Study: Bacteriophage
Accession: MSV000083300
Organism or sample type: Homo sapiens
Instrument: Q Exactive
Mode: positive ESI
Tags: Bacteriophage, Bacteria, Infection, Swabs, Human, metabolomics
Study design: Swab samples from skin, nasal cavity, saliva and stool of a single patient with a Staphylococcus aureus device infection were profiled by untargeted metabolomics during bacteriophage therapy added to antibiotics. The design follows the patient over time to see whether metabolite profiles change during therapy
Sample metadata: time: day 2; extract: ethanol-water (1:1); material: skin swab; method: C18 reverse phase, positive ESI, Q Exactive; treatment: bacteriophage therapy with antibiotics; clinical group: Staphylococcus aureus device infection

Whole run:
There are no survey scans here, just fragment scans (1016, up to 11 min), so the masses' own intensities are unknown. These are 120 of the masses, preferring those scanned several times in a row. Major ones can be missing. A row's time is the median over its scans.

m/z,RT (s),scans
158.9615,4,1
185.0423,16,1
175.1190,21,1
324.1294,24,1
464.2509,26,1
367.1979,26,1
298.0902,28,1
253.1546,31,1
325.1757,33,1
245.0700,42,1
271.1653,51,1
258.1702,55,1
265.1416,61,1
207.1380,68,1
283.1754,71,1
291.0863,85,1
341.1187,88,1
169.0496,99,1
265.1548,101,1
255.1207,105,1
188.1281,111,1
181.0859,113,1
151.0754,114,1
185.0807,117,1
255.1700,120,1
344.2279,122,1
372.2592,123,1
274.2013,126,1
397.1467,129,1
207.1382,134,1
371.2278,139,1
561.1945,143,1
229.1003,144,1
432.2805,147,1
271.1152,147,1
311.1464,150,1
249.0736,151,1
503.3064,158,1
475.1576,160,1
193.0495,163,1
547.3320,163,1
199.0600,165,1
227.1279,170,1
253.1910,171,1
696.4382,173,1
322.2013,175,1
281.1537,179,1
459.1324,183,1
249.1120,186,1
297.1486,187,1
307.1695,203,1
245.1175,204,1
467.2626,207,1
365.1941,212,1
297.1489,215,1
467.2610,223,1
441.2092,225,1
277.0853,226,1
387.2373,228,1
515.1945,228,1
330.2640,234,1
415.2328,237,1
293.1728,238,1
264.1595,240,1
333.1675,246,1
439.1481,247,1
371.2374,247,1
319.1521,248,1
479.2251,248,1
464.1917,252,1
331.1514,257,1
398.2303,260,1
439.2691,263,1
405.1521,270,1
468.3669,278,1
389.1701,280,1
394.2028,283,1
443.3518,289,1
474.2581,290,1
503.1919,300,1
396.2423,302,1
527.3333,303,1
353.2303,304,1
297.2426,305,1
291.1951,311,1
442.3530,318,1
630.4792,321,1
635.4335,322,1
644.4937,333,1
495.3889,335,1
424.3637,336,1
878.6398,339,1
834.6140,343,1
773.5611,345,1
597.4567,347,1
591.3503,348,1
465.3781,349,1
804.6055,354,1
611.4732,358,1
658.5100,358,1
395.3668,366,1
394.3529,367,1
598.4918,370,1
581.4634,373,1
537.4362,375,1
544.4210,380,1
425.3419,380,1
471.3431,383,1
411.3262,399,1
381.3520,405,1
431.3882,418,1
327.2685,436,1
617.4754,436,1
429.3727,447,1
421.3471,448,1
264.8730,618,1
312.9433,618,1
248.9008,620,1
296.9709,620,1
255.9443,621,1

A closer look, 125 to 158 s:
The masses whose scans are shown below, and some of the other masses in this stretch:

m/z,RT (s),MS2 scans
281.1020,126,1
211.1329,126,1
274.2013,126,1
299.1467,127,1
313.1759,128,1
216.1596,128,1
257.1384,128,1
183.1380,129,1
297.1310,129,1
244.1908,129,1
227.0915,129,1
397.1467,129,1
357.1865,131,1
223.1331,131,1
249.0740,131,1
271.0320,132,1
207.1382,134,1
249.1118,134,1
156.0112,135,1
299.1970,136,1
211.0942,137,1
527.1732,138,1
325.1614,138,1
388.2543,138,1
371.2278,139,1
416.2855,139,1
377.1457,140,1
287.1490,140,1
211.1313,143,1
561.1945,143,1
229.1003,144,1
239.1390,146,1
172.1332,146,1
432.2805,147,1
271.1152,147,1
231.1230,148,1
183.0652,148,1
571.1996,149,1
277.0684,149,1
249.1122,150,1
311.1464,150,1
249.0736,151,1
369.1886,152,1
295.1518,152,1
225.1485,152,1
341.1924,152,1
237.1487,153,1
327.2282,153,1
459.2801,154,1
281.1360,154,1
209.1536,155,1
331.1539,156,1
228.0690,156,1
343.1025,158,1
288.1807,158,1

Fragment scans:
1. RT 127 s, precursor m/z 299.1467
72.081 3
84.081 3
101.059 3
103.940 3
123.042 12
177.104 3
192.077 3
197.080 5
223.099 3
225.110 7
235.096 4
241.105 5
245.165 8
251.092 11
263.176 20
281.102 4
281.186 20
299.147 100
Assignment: Small ions: 101.059 C5H9O2+, 84.081 C5H10N+, 72.081 C4H10N+.

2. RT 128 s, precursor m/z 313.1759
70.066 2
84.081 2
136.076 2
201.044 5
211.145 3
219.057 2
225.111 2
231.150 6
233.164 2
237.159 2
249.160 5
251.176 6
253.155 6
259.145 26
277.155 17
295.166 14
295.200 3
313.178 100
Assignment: Ion C15H25N2O5+, likely [M+H]+ of C15H24N2O5; structure open.
Peak formulas, by exact mass:
313.178 = C15H25N2O5+ precursor
295.166 = C15H23N2O4+ (H2O lost)
277.155 = C15H21N2O3+ (2 H2O lost)
259.145 = C15H19N2O2+ (3 H2O lost)
253.155 = C13H21N2O3+ (C2H4O2 lost)
251.176 = C14H23N2O2+ (CH2O3 lost)
249.160 = C14H21N2O2+ (CH2O2 + H2O lost)
233.164 = C14H21N2O+ (CH4O4 lost)
231.150 = C14H19N2O+
225.111 = C12H17O4+ (C3H8N2O lost)
211.145 = C11H19N2O2+
136.076 = C8H10NO+
84.081 = C5H10N+
70.066 = C4H8N+

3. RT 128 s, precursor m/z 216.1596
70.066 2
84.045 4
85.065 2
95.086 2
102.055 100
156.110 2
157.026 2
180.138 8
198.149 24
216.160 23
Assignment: Ion C11H22NO3+, likely [M+H]+ of C11H21NO3; structure open.
Peak formulas, by exact mass:
216.160 = C11H22NO3+ precursor
198.149 = C11H20NO2+ (H2O lost)
180.138 = C11H18NO+ (2 H2O lost)
102.055 = C4H8NO2+

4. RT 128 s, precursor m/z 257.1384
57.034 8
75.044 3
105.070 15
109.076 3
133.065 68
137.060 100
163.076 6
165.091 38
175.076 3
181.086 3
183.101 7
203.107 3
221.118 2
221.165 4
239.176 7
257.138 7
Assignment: Tentatively 2-[4-(3-Hydroxypropyl)-2-methoxyphenoxy]-1,3-propanediol, COc1cc(CCCO)ccc1OC(CO)CO (C13H20O5, [M+H]+). Likely class: Phenol ethers.
Peak formulas, by exact mass:
257.138 = C13H21O5+ precursor
183.101 = C10H15O3+ (C3H6O2 lost)
165.091 = C10H13O2+ (C3H8O3 lost)
163.076 = C10H11O2+
137.060 = C8H9O2+
133.065 = C9H9O+
105.070 = C8H9+
57.034 = C3H5O+
Structure candidates for C13H20O5 [M+H]+, most likely first:
2-[4-(3-Hydroxypropyl)-2-methoxyphenoxy]-1,3-propanediol, COc1cc(CCCO)ccc1OC(CO)CO 0.65
none of these 0.35

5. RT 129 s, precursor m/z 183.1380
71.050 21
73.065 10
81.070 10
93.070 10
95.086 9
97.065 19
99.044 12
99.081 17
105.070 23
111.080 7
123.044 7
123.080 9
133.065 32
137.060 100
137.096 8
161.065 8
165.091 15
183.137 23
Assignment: Ion C11H19O2+, likely [M+H]+ of C11H18O2; structure open.

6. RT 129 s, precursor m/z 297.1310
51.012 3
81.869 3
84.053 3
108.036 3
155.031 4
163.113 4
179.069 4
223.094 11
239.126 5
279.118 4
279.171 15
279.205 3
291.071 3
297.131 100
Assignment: Ion formula probably C13H22NaO6+.

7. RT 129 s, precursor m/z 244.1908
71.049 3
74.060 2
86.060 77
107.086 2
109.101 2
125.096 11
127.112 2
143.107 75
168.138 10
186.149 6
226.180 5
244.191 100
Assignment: Ion C13H26NO3+, likely [M+H]+ of C13H25NO3; structure open.
Peak formulas, by exact mass:
244.191 = C13H26NO3+ precursor
226.180 = C13H24NO2+ (H2O lost)
186.149 = C10H20NO2+ (C3H6O lost)
168.138 = C10H18NO+ (C3H8O2 lost)
143.107 = C8H15O2+
125.096 = C8H13O+
86.060 = C4H8NO+

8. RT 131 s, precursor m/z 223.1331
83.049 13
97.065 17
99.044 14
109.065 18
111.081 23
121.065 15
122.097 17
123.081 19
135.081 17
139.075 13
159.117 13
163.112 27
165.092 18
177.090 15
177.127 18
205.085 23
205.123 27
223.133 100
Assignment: Composition C13H19O3+; not identified further.
Peak formulas, by exact mass:
223.133 = C13H19O3+ precursor
205.123 = C13H17O2+ (H2O lost)
177.127 = C12H17O+ (CH2O2 lost)
177.090 = C11H13O2+ (C2H6O lost)
165.092 = C10H13O2+ (C3H6O lost)
163.112 = C11H15O+ (C2H4O2 lost)
159.117 = C12H15+ (CH2O2 + H2O lost)
139.075 = C8H11O2+ (C5H8O lost)
135.081 = C9H11O+ (C4H8O2 lost)
123.081 = C8H11O+
121.065 = C8H9O+
111.081 = C7H11O+
109.065 = C7H9O+
99.044 = C5H7O2+
97.065 = C6H9O+
83.049 = C5H7O+

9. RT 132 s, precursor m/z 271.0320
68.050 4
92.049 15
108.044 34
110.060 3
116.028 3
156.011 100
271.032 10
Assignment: sulfamethizole, C9H10N4O2S2, [M+H]+, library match (level 2). SMILES Cc1nnc(NS(=O)(=O)c2ccc(N)cc2)s1. Class: Benzenoids / Benzene and substituted derivatives.
Peak formulas, by exact mass:
271.032 = C9H11N4O2S2+ precursor
156.011 = C6H6NO2S+ from *S(=O)(=O)c1ccc(N)cc1
116.028 = C3H6N3S+
110.060 = C6H8NO+
108.044 = C6H6NO+
92.049 = C6H6N+ from *c1ccc(N)cc1

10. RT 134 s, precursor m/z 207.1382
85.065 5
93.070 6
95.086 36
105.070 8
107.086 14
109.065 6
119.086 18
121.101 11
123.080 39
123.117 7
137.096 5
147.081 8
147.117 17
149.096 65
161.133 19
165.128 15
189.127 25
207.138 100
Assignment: Composition C13H19O2+; not identified further.
Peak formulas, by exact mass:
207.138 = C13H19O2+ precursor
189.127 = C13H17O+ (H2O lost)
165.128 = C11H17O+ (C2H2O lost)
161.133 = C12H17+ (CH2O2 lost)
149.096 = C10H13O+ (C3H6O lost)
147.117 = C11H15+ (C2H4O2 lost)
147.081 = C10H11O+ (C3H8O lost)
137.096 = C9H13O+ (C4H6O lost)
123.117 = C9H15+ (C4H4O2 lost)
123.080 = C8H11O+ (C5H8O lost)
121.101 = C9H13+ (C4H6O2 lost)
119.086 = C9H11+ (C4H8O2 lost)
109.065 = C7H9O+ (C6H10O lost)
107.086 = C8H11+
105.070 = C8H9+
95.086 = C7H11+
93.070 = C7H9+
85.065 = C5H9O+
Structure candidates for C13H18O2 [M+H]+, most likely first:
4-Oxo-b-ionone, CC(=O)C=CC1=C(C)C(=O)CCC1(C)C 0.08
3,5,5-trimethyl-4-[(E)-3-oxobut-1-enyl]cyclohex-2-en-1-one, CC(=O)C=CC1C(C)=CC(=O)CC1(C)C 0.05
none of these 0.87

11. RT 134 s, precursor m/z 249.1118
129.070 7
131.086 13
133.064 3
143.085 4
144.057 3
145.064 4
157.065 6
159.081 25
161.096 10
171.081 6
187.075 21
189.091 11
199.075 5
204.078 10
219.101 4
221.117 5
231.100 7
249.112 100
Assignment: Composition C14H17O4+; not identified further.
Peak formulas, by exact mass:
249.112 = C14H17O4+ precursor
221.117 = C13H17O3+ (CO lost)
219.101 = C13H15O3+ (CH2O lost)
204.078 = C12H12O3+•
199.075 = C13H11O2+
189.091 = C12H13O2+ (C2H4O2 lost)
187.075 = C12H11O2+ (C2H6O2 lost)
171.081 = C12H11O+ (C2H6O3 lost)
161.096 = C11H13O+ (C3H4O3 lost)
159.081 = C11H11O+ (C3H6O3 lost)
157.065 = C11H9O+ (C3H8O3 lost)
145.064 = C10H9O+
144.057 = C10H8O+•
143.085 = C11H11+
133.064 = C9H9O+
131.086 = C10H11+
129.070 = C10H9+

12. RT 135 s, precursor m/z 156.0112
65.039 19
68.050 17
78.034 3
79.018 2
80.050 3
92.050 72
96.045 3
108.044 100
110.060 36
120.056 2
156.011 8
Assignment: [M+H-H2O]+ of C6H7NO3S: Sulfanilic acid, Nc1ccc(S(=O)(=O)O)cc1. Likely class: Benzene and substituted derivatives.
Peak formulas, by exact mass:
156.011 = C6H6NO2S+ precursor
108.044 = C6H6NO+ (OS lost)
92.050 = C6H6N+ from *c1ccc(N)cc1
68.050 = C4H6N+ (C2O2S lost)
65.039 = C5H5+ (CHNO2S lost)
Structure candidates for C6H7NO3S [M+H-H2O]+, most likely first:
Sulfanilic acid, Nc1ccc(S(=O)(=O)O)cc1 0.99
none of these 0.01

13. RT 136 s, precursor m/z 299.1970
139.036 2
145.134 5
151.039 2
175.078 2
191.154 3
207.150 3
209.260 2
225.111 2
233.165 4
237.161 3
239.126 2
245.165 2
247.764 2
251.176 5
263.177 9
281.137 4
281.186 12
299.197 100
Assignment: Neutral losses: H2O to 281.186, 2 H2O to 263.177, 3 H2O to 245.165. Tentative formulas, best first: C15H27N2O4+, score 0.86. If right, neutral C15H26N2O4, [M+H]+. Under C15H27N2O4+: fragments: 281.186 C15H25N2O3+, 263.177 C15H23N2O2+, 251.176 C14H23N2O2+, 245.165 C15H21N2O+, 237.161 C13H21N2O2+, 233.165 C14H21N2O+, 207.150 C12H19N2O+, 191.154 C12H19N2+, 151.039 C8H7O3+, 145.134 C7H17N2O+.

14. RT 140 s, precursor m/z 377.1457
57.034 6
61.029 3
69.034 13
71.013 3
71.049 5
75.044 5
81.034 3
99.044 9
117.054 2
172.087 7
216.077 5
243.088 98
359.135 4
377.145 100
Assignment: [M+H]+ of Riboflavin (C17H20N4O6); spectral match. Cc1cc2nc3c(O)nc(=O)nc-3n(CC(O)C(O)C(O)CO)c2cc1C Isomers are not excluded. Belongs to Organoheterocyclic compounds / Pteridines and derivatives.
Peak formulas, by exact mass:
377.145 = C17H21N4O6+ precursor
359.135 = C17H19N4O5+ (H2O lost)
243.088 = C12H11N4O2+ from *n1c2nc(=O)nc(O)c-2nc2cc(C)c(C)cc21
216.077 = C11H10N3O2+
172.087 = C10H10N3+
117.054 = C5H9O3+
99.044 = C5H7O2+
81.034 = C5H5O+
75.044 = C3H7O2+
71.049 = C4H7O+
71.013 = C3H3O2+
69.034 = C4H5O+
61.029 = C2H5O2+
57.034 = C3H5O+

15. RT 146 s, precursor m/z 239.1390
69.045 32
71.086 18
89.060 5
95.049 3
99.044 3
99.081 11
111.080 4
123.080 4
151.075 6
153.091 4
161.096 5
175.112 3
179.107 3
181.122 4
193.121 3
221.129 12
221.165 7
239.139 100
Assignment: Ion formula probably C12H19N2O3+. This ion alone may not settle the call.
Peak formulas, by exact mass:
239.139 = C12H19N2O3+ precursor
221.129 = C12H17N2O2+ (H2O lost)
181.122 = C11H17O2+ (CH2N2O lost)
179.107 = C11H15O2+ (CH4N2O lost)
161.096 = C11H13O+ (CH6N2O2 lost)
153.091 = C9H13O2+ (C3H6N2O lost)
151.075 = C9H11O2+ (C3H8N2O lost)
123.080 = C8H11O+
111.080 = C7H11O+
99.081 = C6H11O+
99.044 = C5H7O2+
95.049 = C6H7O+
71.086 = C5H11+
69.045 = C3H5N2+

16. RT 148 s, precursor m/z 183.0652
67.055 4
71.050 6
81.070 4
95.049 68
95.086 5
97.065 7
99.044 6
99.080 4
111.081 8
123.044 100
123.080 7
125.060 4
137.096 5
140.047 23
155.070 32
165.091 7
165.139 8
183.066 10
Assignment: Tentative: Syringaldehyde (C9H10O4, [M+H]+), COc1cc(C=O)cc(OC)c1O, or a close isomer. Belongs to Benzenoids / Phenols.
Peak formulas, by exact mass:
183.066 = C9H11O4+ precursor
155.070 = C8H11O3+ (CO lost)
140.047 = C7H8O3+•
123.044 = C7H7O2+ (C2H4O2 lost)
95.049 = C6H7O+ (C3H4O3 lost)
67.055 = C5H7+

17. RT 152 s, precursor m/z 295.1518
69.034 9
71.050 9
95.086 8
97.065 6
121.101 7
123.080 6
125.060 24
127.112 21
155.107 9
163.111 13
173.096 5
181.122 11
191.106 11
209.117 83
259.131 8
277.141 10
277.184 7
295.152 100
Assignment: Composition C14H24NaO5+; not identified further. This ion alone may not settle the call.
Peak formulas, by exact mass:
295.152 = C14H24NaO5+ precursor
277.141 = C14H22NaO4+ (H2O lost)
209.117 = C12H17O3+
191.106 = C12H15O2+
181.122 = C11H17O2+
173.096 = C12H13O+
163.111 = C11H15O+
155.107 = C9H15O2+
127.112 = C8H15O+
125.060 = C7H9O2+
123.080 = C8H11O+
121.101 = C9H13+
97.065 = C6H9O+
95.086 = C7H11+
71.050 = C4H7O+
69.034 = C4H5O+

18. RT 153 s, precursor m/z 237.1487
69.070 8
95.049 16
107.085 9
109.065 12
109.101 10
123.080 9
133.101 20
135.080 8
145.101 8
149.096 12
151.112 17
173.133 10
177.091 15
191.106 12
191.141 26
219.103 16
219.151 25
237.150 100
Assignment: Ion C14H21O3+, likely [M+H]+ of C14H20O3; structure open.
Peak formulas, by exact mass:
237.150 = C14H21O3+ precursor
191.106 = C12H15O2+ (C2H6O lost)
177.091 = C11H13O2+ (C3H8O lost)
173.133 = C13H17+ (CH2O2 + H2O lost)
151.112 = C10H15O+ (C4H6O2 lost)
149.096 = C10H13O+ (C4H8O2 lost)
145.101 = C11H13+ (C3H8O3 lost)
135.080 = C9H11O+
133.101 = C10H13+
123.080 = C8H11O+
109.101 = C8H13+
109.065 = C7H9O+
107.085 = C8H11+
95.049 = C6H7O+
69.070 = C5H9+

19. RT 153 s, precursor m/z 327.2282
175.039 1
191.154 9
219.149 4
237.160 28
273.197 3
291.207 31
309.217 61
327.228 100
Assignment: Ion formula probably C17H31N2O4+.
Peak formulas, by exact mass:
327.228 = C17H31N2O4+ precursor
309.217 = C17H29N2O3+ (H2O lost)
291.207 = C17H27N2O2+ (2 H2O lost)
273.197 = C17H25N2O+ (3 H2O lost)
237.160 = C13H21N2O2+ (C4H10O2 lost)
191.154 = C12H19N2+

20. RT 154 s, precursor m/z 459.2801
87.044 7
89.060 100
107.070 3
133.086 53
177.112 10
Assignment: [M+H]+ of C20H42O11: decaethylene glycol, OCCOCCOCCOCCOCCOCCOCCOCCOCCOCCO. Likely class: Organooxygen compounds.
Peak formulas, by exact mass:
177.112 = C8H17O4+ from *CCOCCOCCOCCO
133.086 = C6H13O3+ from *CCOCCOCCO
89.060 = C4H9O2+ from *CCOCCO
87.044 = C4H7O2+
Structure candidates for C20H42O11 [M+H]+, most likely first:
decaethylene glycol, OCCOCCOCCOCCOCCOCCOCCOCCOCCOCCO 0.92
none of these 0.08

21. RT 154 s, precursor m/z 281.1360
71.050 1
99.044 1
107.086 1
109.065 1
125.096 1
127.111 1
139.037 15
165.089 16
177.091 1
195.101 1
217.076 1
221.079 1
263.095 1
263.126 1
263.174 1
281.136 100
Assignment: Ion C13H22NaO5+, likely [M+Na]+ of C13H22O5; structure open.
Peak formulas, by exact mass:
281.136 = C13H22NaO5+ precursor
263.126 = C13H20NaO4+ (H2O lost)
165.089 = C8H14NaO2+
139.037 = C5H8NaO3+
127.111 = C8H15O+
99.044 = C5H7O2+
71.050 = C4H7O+

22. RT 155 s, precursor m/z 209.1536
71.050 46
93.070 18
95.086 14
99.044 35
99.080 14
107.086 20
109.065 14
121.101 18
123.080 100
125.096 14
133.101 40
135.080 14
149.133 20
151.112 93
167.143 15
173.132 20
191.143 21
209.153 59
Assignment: Composition C13H21O2+; not identified further.
Peak formulas, by exact mass:
209.153 = C13H21O2+ precursor
191.143 = C13H19O+ (H2O lost)
173.132 = C13H17+ (2 H2O lost)
167.143 = C11H19O+ (C2H2O lost)
151.112 = C10H15O+ (C3H6O lost)
149.133 = C11H17+ (C2H4O2 lost)
135.080 = C9H11O+ (C4H10O lost)
133.101 = C10H13+ (C3H8O2 lost)
125.096 = C8H13O+ (C5H8O lost)
123.080 = C8H11O+ (C5H10O lost)
121.101 = C9H13+ (C4H8O2 lost)
109.065 = C7H9O+
107.086 = C8H11+
99.080 = C6H11O+
99.044 = C5H7O2+
95.086 = C7H11+
93.070 = C7H9+
71.050 = C4H7O+

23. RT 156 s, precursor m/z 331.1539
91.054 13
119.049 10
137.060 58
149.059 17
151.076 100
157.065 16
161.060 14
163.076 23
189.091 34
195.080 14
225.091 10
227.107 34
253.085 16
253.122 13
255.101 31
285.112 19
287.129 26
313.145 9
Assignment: Composition C19H23O5+; not identified further.
Peak formulas, by exact mass:
287.129 = C17H19O4+ (C2H4O lost)
285.112 = C17H17O4+ (C2H6O lost)
255.101 = C16H15O3+ (C3H8O2 lost)
253.122 = C17H17O2+ (C2H6O3 lost)
227.107 = C15H15O2+
225.091 = C15H13O2+
195.080 = C14H11O+
189.091 = C12H13O2+
163.076 = C10H11O2+
161.060 = C10H9O2+
157.065 = C11H9O+
151.076 = C9H11O2+
149.059 = C9H9O2+
137.060 = C8H9O2+
119.049 = C8H7O+
91.054 = C7H7+

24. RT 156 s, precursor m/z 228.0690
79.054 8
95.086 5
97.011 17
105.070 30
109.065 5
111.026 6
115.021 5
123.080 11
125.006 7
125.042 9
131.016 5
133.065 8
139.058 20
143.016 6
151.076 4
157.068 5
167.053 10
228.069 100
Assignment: Ion formula probably C10H14NO3S+.
Peak formulas, by exact mass:
228.069 = C10H14NO3S+ precursor
167.053 = C9H11OS+ (CH3NO2 lost)
157.068 = C8H13OS+ (C2HNO2 lost)
151.076 = C9H11O2+ (CH3NOS lost)
143.016 = C6H7O2S+ (C4H7NO lost)
139.058 = C8H11S+ (C2H3NO3 lost)
133.065 = C9H9O+ (CH5NO2S lost)
131.016 = C5H7O2S+ (C5H7NO lost)
125.042 = C7H9S+
125.006 = C6H5OS+
123.080 = C8H11O+
115.021 = C5H7OS+
111.026 = C6H7S+
109.065 = C7H9O+
105.070 = C8H9+
97.011 = C5H5S+
95.086 = C7H11+
79.054 = C6H7+

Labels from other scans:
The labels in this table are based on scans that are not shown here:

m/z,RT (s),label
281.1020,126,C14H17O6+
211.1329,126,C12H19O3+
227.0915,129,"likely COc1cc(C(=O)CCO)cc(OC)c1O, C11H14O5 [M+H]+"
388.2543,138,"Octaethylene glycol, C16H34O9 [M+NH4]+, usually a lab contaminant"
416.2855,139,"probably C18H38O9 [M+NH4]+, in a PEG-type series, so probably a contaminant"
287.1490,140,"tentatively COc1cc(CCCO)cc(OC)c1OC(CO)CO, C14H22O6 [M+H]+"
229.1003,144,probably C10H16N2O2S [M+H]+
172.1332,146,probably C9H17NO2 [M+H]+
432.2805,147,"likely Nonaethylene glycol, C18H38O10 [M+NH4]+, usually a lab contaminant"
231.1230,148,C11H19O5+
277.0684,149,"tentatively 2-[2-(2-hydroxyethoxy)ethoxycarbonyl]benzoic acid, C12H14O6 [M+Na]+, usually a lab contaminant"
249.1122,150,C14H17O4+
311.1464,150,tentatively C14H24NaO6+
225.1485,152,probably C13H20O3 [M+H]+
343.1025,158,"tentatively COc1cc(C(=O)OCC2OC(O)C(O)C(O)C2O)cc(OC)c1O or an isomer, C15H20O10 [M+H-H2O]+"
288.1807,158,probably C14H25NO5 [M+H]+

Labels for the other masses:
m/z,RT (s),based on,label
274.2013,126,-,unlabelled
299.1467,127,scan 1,unlabelled
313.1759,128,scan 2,probably C15H24N2O5 [M+H]+
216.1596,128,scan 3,probably C11H21NO3 [M+H]+
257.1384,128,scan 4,"tentatively 2-[4-(3-Hydroxypropyl)-2-methoxyphenoxy]-1,3-propanediol, C13H20O5 [M+H]+"
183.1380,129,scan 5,probably C11H18O2 [M+H]+
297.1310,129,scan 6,tentatively C13H22NaO6+
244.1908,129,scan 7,probably C13H25NO3 [M+H]+
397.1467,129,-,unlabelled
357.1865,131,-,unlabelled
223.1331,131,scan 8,C13H19O3+
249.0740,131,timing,probably [M+Na]+ of the molecule that gives 227.0915 (likely COc1cc(C(=O)CCO)cc(OC)c1O)
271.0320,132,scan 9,"putatively sulfamethizole, C9H10N4O2S2 [M+H]+, often an added standard"
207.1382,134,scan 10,C13H19O2+
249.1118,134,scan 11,C14H17O4+
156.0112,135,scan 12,"Sulfanilic acid, C6H7NO3S [M+H-H2O]+, usually a lab contaminant"
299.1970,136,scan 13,unlabelled
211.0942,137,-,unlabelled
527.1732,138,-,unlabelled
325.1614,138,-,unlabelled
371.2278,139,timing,"probably [M+H]+ of the molecule that gives 388.2543 (Octaethylene glycol), usually a lab contaminant"
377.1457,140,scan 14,"putatively Riboflavin, C17H20N4O6 [M+H]+"
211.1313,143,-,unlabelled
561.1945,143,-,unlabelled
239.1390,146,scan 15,tentatively C12H19N2O3+
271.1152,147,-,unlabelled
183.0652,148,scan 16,"tentatively Syringaldehyde or an isomer, C9H10O4 [M+H]+"
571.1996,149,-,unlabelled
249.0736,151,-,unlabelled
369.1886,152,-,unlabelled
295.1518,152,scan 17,probably C14H24NaO5+
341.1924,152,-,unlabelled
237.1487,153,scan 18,probably C14H20O3 [M+H]+
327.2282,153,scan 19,tentatively C17H31N2O4+
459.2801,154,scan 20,"decaethylene glycol, C20H42O11 [M+H]+, usually a lab contaminant"
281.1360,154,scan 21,probably C13H22O5 [M+Na]+
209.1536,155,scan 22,C13H21O2+
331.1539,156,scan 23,C19H23O5+
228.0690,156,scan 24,tentatively C10H14NO3S+

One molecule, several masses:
- At 129 s, 2 masses probably come from one molecule, likely COc1cc(C(=O)CCO)cc(OC)c1O (C11H14O5): 227.0915 [M+H]+ and 249.0740 [M+Na]+.
- At 138 s, 2 masses probably come from one molecule, Octaethylene glycol (C16H34O9), usually a lab contaminant: 388.2543 [M+NH4]+ and 371.2278 [M+H]+.